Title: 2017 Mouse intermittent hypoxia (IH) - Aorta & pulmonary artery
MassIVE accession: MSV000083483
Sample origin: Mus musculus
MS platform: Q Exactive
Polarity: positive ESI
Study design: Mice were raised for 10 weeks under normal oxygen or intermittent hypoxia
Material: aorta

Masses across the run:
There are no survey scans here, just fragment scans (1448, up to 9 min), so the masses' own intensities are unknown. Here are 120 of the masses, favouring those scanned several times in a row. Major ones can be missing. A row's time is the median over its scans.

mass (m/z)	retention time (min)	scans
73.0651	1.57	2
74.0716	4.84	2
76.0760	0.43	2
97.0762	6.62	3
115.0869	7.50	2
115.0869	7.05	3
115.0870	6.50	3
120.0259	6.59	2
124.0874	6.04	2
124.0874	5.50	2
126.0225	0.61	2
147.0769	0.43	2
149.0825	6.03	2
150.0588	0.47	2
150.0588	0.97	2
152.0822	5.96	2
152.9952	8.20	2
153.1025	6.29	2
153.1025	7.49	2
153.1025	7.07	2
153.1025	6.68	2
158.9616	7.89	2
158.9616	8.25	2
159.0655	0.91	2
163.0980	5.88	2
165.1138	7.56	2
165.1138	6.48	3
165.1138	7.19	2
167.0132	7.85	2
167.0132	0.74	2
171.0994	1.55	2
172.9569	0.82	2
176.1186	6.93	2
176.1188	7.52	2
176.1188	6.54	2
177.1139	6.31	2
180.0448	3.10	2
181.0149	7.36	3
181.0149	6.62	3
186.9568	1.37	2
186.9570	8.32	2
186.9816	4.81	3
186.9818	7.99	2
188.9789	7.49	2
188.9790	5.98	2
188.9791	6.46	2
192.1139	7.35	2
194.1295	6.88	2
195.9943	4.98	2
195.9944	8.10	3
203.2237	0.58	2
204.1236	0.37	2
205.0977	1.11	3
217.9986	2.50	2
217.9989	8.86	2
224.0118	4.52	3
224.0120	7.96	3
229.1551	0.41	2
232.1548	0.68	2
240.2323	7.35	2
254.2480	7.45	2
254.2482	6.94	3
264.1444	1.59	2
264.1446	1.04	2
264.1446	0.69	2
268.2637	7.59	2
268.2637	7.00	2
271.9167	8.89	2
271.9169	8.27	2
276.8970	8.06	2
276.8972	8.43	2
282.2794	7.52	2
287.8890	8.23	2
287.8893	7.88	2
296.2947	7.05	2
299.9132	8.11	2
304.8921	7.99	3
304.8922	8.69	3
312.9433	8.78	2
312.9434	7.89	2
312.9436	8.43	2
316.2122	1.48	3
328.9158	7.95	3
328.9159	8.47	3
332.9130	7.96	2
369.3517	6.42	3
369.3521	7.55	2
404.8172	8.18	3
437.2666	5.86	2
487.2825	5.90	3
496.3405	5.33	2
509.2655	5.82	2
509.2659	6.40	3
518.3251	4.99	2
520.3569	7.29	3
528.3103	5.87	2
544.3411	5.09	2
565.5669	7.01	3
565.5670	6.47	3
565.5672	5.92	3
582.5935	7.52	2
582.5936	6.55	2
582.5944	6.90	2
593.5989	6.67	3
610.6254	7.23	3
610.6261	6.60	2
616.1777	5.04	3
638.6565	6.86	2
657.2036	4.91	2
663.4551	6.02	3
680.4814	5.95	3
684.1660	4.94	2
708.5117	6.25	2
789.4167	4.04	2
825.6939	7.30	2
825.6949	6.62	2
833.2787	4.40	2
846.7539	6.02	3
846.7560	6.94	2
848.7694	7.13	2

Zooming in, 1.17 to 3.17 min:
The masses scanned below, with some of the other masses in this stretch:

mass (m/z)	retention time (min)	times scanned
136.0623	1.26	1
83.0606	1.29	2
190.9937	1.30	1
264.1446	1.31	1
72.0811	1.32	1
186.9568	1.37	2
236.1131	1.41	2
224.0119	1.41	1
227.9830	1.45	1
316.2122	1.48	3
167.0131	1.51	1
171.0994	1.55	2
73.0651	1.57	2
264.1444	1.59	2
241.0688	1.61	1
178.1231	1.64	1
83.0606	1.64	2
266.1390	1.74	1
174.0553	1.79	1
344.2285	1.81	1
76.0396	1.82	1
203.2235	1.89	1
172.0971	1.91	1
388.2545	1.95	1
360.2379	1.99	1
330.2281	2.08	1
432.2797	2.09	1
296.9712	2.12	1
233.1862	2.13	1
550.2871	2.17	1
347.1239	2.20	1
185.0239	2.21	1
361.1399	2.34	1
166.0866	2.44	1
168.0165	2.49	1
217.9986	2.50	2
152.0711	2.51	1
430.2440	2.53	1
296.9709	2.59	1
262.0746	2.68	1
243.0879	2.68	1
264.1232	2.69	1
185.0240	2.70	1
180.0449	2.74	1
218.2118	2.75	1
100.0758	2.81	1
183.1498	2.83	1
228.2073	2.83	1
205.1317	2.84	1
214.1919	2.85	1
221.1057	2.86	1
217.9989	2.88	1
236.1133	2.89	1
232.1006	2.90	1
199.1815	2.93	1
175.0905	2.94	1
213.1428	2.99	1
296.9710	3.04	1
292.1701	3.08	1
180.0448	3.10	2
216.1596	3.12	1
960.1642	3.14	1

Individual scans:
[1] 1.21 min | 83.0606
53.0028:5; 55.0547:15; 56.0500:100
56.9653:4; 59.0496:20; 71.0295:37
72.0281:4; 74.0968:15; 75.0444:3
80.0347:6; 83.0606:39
Likely formula C4H6N2 ([M+H]+, ion C4H7N2+).
Assigned peaks:
- 83.0606 C4H7N2+ precursor
- 56.0500 C3H6N+ (HCN lost)
Structure candidates for C4H6N2 [M+H]+, most likely first:
- 0.35 Fomepizole, Cc1cn[nH]c1
- 0.06 4-methylimidazole, Cc1cnc[nH]1
- 0.59 not listed

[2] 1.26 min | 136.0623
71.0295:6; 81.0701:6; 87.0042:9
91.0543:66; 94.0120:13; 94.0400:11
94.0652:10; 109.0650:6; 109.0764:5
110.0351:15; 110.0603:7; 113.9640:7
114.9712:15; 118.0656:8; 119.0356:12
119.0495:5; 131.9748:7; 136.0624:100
Best ion formula, uncertain: C5H6N5+.

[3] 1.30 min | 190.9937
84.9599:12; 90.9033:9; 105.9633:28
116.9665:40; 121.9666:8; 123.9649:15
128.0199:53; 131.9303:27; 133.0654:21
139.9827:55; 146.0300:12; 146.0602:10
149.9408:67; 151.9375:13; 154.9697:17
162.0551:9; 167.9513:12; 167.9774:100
Reads as inorganic or metal-containing ion.

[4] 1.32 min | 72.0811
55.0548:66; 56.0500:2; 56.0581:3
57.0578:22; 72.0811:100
Likely formula C4H9N ([M+H]+, ion C4H10N+).
Assigned peaks:
- 72.0811 C4H10N+ precursor
- 55.0548 C4H7+ (NH3 lost)

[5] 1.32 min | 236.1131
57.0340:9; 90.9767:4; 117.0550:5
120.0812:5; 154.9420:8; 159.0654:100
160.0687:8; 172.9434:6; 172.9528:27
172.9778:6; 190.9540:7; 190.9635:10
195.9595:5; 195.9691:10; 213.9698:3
[M+NH4]+ of C9H14O6, probably triacetin, CC(=O)OCC(COC(C)=O)OC(C)=O.
Assigned peaks:
- 159.0654 C7H11O4+ (C2H7NO2 lost)
- 117.0550 C5H9O3+
- 57.0340 C3H5O+
Structure candidates for C9H14O6 [M+NH4]+, most likely first:
- 0.72 triacetin, CC(=O)OCC(COC(C)=O)OC(C)=O
- 0.05 1,1-diacetyloxypropan-2-yl acetate, CC(=O)OC(C)C(OC(C)=O)OC(C)=O
- 0.03 (5-acetyloxy-1,4-dioxan-2-yl)methyl acetate, CC(=O)OCC1COC(OC(C)=O)CO1
- 0.03 3,3-diacetyloxypropyl acetate, CC(=O)OCCC(OC(C)=O)OC(C)=O
- 0.17 not listed

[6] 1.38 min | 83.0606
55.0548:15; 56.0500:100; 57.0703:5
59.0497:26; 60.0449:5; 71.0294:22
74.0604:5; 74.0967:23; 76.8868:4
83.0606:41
Likely formula C4H6N2 ([M+H]+, ion C4H7N2+).
Assigned peaks:
- 83.0606 C4H7N2+ precursor
- 56.0500 C3H6N+ (HCN lost)
Structure candidates for C4H6N2 [M+H]+, most likely first:
- 0.34 Fomepizole, Cc1cn[nH]c1
- 0.06 4-methylimidazole, Cc1cnc[nH]1
- 0.60 not listed

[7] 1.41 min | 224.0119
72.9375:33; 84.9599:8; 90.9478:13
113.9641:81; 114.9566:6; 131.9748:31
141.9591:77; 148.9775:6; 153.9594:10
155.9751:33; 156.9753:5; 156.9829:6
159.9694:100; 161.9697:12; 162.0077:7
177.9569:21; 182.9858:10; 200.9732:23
Reads as inorganic or metal-containing ion.

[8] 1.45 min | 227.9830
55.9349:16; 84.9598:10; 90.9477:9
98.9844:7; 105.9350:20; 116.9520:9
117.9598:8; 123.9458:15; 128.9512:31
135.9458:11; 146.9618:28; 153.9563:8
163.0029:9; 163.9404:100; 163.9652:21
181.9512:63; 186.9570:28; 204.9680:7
Reads as inorganic or metal-containing ion.

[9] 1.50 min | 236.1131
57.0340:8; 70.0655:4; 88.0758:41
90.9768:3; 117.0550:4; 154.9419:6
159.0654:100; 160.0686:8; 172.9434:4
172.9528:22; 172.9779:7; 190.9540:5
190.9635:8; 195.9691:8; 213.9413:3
Ion formula C9H18NO6+; adduct and structure open.
Assigned peaks:
- 159.0654 C7H11O4+ (C2H7NO2 lost)
- 57.0340 C3H5O+

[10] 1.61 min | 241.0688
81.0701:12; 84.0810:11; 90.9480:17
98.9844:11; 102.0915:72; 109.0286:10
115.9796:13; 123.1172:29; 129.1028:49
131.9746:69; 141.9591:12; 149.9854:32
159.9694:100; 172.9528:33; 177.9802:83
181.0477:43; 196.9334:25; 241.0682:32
Precursor loses C2H4O2 to 181.0477. Fragments with one fitting formula: 81.0701 C6H9+. No confident formula. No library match.

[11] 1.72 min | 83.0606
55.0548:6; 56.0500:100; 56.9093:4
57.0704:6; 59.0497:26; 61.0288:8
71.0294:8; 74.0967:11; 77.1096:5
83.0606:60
Likely formula C4H6N2 ([M+H]+, ion C4H7N2+).
Assigned peaks:
- 83.0606 C4H7N2+ precursor
- 56.0500 C3H6N+ (HCN lost)
Structure candidates for C4H6N2 [M+H]+, most likely first:
- 0.34 Fomepizole, Cc1cn[nH]c1
- 0.06 4-methylimidazole, Cc1cnc[nH]1
- 0.60 not listed

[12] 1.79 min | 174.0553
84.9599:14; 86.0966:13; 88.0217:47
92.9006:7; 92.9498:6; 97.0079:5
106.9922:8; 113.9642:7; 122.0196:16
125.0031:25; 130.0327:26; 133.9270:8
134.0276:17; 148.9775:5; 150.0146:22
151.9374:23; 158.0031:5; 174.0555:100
Best ion formula, uncertain: C10H8NO2+. The call may need more than this one scan. Much of the strong signal is not assigned to this ion.

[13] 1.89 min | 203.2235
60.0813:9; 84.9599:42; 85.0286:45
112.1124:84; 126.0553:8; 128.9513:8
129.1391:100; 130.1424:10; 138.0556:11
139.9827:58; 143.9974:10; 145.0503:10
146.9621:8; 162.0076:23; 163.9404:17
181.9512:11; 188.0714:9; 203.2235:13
[M+H]+ of C10H26N4, probably Spermine, NCCCNCCCCNCCCN. Much of the strong signal is not assigned to this ion.

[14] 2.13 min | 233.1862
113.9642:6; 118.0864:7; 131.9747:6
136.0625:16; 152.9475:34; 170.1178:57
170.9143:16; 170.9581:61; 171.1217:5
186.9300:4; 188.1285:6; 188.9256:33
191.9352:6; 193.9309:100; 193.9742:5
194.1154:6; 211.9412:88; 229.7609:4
Best ion formula, uncertain: C11H25N2O3+. The call may need more than this one scan. Much of the strong signal is not assigned to this ion.

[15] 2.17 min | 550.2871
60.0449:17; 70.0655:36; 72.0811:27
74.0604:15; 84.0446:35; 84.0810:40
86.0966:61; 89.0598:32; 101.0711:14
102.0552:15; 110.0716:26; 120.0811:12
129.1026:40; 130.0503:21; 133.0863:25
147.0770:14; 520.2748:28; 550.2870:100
Precursor loses CH2O to 520.2748. Fragments with one fitting formula: 147.0770 C5H11N2O3+, 130.0503 C5H8NO3+, 129.1026 C6H13N2O+, 120.0811 C8H10N+, 102.0552 C4H8NO2+, 101.0711 C4H9N2O+, 89.0598 C4H9O2+, 86.0966 C5H12N+, 84.0810 C5H10N+, 84.0446 C4H6NO+, 74.0604 C3H8NO+, 72.0811 C4H10N+, 70.0655 C4H8N+, 60.0449 C2H6NO+. Possible markers: 120.0811 (phenylalanine immonium), 89.0598 (polyethylene glycol unit), 86.0966 (leucine or isoleucine immonium). No confident formula. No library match.

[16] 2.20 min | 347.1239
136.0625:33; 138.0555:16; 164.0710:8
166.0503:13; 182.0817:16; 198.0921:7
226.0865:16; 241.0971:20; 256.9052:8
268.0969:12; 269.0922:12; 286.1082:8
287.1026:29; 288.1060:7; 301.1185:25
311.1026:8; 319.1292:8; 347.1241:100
Best ion formula, uncertain: C17H19N2O6+.
Assigned peaks:
- 347.1241 C17H19N2O6+ precursor
- 319.1292 C16H19N2O5+ (CO lost)
- 311.1026 C17H15N2O4+ (2 H2O lost)
- 301.1185 C16H17N2O4+ (CH2O2 lost)
- 287.1026 C15H15N2O4+ (C2H4O2 lost)
- 286.1082 C16H16NO4+ (CH3NO2 lost)
- 269.0922 C15H13N2O3+ (C2H6O3 lost)
- 268.0969 C16H14NO3+ (CH5NO3 lost)
- 241.0971 C14H13N2O2+
- 226.0865 C14H12NO2+
- 198.0921 C13H12NO+
- 182.0817 C9H12NO3+
- 166.0503 C8H8NO3+
- 164.0710 C9H10NO2+
- 138.0555 C7H8NO2+
- 136.0625 C7H8N2O+•
Structure candidates for C17H18N2O6 [M+H]+, most likely first:
- 0.14 O=Cc1cc(CCC(=O)O)c(Cc2[nH]c(C=O)cc2CCC(=O)O)[nH]1
- 0.86 not listed

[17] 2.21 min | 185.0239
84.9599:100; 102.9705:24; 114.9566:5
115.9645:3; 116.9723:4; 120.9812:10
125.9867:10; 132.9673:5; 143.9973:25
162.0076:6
Reads as inorganic or metal-containing ion.

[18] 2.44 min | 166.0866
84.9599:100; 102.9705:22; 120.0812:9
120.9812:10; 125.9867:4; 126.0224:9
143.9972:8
Ion formula C9H12NO2+; adduct and structure open. Much of the strong signal is not assigned to this ion.

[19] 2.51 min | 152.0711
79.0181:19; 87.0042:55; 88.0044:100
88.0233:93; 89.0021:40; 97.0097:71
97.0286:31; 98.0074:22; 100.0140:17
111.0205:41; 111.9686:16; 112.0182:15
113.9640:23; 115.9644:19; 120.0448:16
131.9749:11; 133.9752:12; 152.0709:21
Precursor loses CH4O to 120.0448. Fragments with one fitting formula: 79.0181 C5H3O+. No confident formula. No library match.

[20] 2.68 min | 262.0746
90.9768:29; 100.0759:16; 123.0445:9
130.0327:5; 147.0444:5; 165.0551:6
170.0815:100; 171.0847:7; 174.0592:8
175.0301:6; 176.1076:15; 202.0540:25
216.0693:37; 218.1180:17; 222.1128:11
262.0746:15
Precursor loses CH2O2 to 216.0693, C2H4O2 to 202.0540. Ranked ion formulas (unconfirmed): C10H16NO5S+ 0.76. Top candidate: [M+H]+ of C10H15NO5S. Under C10H16NO5S+: assigned product ions: 216.0693 C9H14NO3S+, 202.0540 C8H12NO3S+, 174.0592 C7H12NO2S+, 170.0815 C8H12NO3+, 165.0551 C9H9O3+, 147.0444 C9H7O2+, 130.0327 C5H8NOS+, 123.0445 C7H7O2+, 100.0759 C5H10NO+. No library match.

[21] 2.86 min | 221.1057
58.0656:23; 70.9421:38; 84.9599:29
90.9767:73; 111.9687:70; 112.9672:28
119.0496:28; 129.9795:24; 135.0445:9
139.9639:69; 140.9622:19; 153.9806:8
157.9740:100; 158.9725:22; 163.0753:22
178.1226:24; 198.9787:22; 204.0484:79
Ion formula C10H18KN2O+; adduct and structure open. Another ion of the same compound would help confirm this. Much of the strong signal is not assigned to this ion.

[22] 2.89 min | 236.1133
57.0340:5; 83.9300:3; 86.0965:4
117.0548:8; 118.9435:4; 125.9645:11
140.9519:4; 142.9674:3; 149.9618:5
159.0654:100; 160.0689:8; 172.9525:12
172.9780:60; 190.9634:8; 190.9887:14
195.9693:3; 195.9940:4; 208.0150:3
[M+NH4]+ of C9H14O6, probably triacetin, CC(=O)OCC(COC(C)=O)OC(C)=O. Class: Glycerolipids.
Assigned peaks:
- 159.0654 C7H11O4+ (C2H7NO2 lost)
- 117.0548 C5H9O3+
- 57.0340 C3H5O+
Structure candidates for C9H14O6 [M+NH4]+, most likely first:
- 0.81 triacetin, CC(=O)OCC(COC(C)=O)OC(C)=O
- 0.04 1,1-diacetyloxypropan-2-yl acetate, CC(=O)OC(C)C(OC(C)=O)OC(C)=O
- 0.15 not listed

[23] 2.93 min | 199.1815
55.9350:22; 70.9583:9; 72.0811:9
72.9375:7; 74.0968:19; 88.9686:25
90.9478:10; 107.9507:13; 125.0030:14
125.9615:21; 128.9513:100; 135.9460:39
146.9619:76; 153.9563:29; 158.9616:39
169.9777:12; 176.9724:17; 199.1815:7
Reads as inorganic or metal-containing ion.

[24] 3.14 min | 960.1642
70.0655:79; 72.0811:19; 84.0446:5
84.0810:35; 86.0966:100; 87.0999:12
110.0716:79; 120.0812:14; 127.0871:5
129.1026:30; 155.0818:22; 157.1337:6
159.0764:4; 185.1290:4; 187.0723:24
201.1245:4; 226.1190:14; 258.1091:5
Fragments with one fitting formula: 129.1026 C6H13N2O+, 127.0871 C6H11N2O+, 120.0812 C8H10N+, 86.0966 C5H12N+, 84.0810 C5H10N+, 84.0446 C4H6NO+, 72.0811 C4H10N+, 70.0655 C4H8N+. Possible markers: 86.0966 (leucine or isoleucine immonium), 84.0810 (lysine or pipecolate immonium), 70.0655 (proline immonium). No confident formula. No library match.

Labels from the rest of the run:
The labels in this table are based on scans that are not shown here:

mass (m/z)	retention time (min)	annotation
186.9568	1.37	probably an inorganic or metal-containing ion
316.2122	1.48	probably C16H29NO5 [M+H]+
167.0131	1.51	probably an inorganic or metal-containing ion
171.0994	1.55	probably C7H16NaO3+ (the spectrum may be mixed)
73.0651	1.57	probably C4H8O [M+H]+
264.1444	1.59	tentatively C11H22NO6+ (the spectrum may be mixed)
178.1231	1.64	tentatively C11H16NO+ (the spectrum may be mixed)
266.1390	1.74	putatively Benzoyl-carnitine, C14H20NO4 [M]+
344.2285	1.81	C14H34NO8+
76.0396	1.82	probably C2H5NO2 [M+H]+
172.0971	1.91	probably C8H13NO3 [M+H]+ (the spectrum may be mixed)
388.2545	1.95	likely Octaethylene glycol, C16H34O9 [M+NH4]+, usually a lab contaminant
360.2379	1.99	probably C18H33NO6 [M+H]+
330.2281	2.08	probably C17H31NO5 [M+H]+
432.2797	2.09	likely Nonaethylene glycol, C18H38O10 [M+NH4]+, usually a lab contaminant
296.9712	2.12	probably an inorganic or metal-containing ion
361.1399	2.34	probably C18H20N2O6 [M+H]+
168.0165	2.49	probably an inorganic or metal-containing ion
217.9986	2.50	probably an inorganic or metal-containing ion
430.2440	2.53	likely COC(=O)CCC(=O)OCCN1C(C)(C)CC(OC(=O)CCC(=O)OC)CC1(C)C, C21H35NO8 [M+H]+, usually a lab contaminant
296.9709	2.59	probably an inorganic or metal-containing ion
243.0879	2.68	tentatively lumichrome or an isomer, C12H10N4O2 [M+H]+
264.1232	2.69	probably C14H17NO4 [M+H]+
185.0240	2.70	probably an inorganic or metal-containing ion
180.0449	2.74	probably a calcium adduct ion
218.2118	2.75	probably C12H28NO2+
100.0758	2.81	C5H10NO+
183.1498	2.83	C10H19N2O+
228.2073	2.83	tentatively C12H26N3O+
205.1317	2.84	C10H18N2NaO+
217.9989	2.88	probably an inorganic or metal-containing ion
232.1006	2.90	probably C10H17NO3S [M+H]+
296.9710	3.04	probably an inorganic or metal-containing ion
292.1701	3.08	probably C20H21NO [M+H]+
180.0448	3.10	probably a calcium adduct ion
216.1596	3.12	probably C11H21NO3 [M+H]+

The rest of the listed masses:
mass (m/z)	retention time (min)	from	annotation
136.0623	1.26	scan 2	tentatively C5H6N5+
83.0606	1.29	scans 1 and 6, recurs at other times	probably C4H6N2 [M+H]+ (perhaps background, or a peak's tail)
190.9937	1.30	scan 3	probably an inorganic or metal-containing ion
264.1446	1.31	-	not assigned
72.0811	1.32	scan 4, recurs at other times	probably C4H9N [M+H]+ (perhaps background, or a peak's tail)
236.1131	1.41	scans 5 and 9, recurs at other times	likely triacetin, C9H14O6 [M+NH4]+ (perhaps background, or a peak's tail)
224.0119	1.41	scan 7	probably an inorganic or metal-containing ion
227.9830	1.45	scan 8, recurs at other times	probably an inorganic or metal-containing ion (perhaps background, or a peak's tail)
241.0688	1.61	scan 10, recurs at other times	not assigned (perhaps background, or a peak's tail)
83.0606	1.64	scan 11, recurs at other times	probably C4H6N2 [M+H]+ (perhaps background, or a peak's tail)
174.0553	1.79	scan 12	tentatively C10H8NO2+ (the spectrum may be mixed)
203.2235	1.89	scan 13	likely Spermine, C10H26N4 [M+H]+ (the spectrum may be mixed)
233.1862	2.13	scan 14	tentatively C11H25N2O3+ (the spectrum may be mixed)
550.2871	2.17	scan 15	not assigned
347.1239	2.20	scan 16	tentatively C17H19N2O6+
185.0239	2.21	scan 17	probably an inorganic or metal-containing ion
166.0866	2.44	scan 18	probably C9H12NO2+ (the spectrum may be mixed)
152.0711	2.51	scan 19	not assigned
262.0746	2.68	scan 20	not assigned
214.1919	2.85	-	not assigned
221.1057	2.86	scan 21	probably C10H18KN2O+ (the spectrum may be mixed)
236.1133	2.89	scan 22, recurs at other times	likely triacetin, C9H14O6 [M+NH4]+ (perhaps background, or a peak's tail)
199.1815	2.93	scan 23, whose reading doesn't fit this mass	not assigned
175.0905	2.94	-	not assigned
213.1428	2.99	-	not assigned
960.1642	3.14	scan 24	not assigned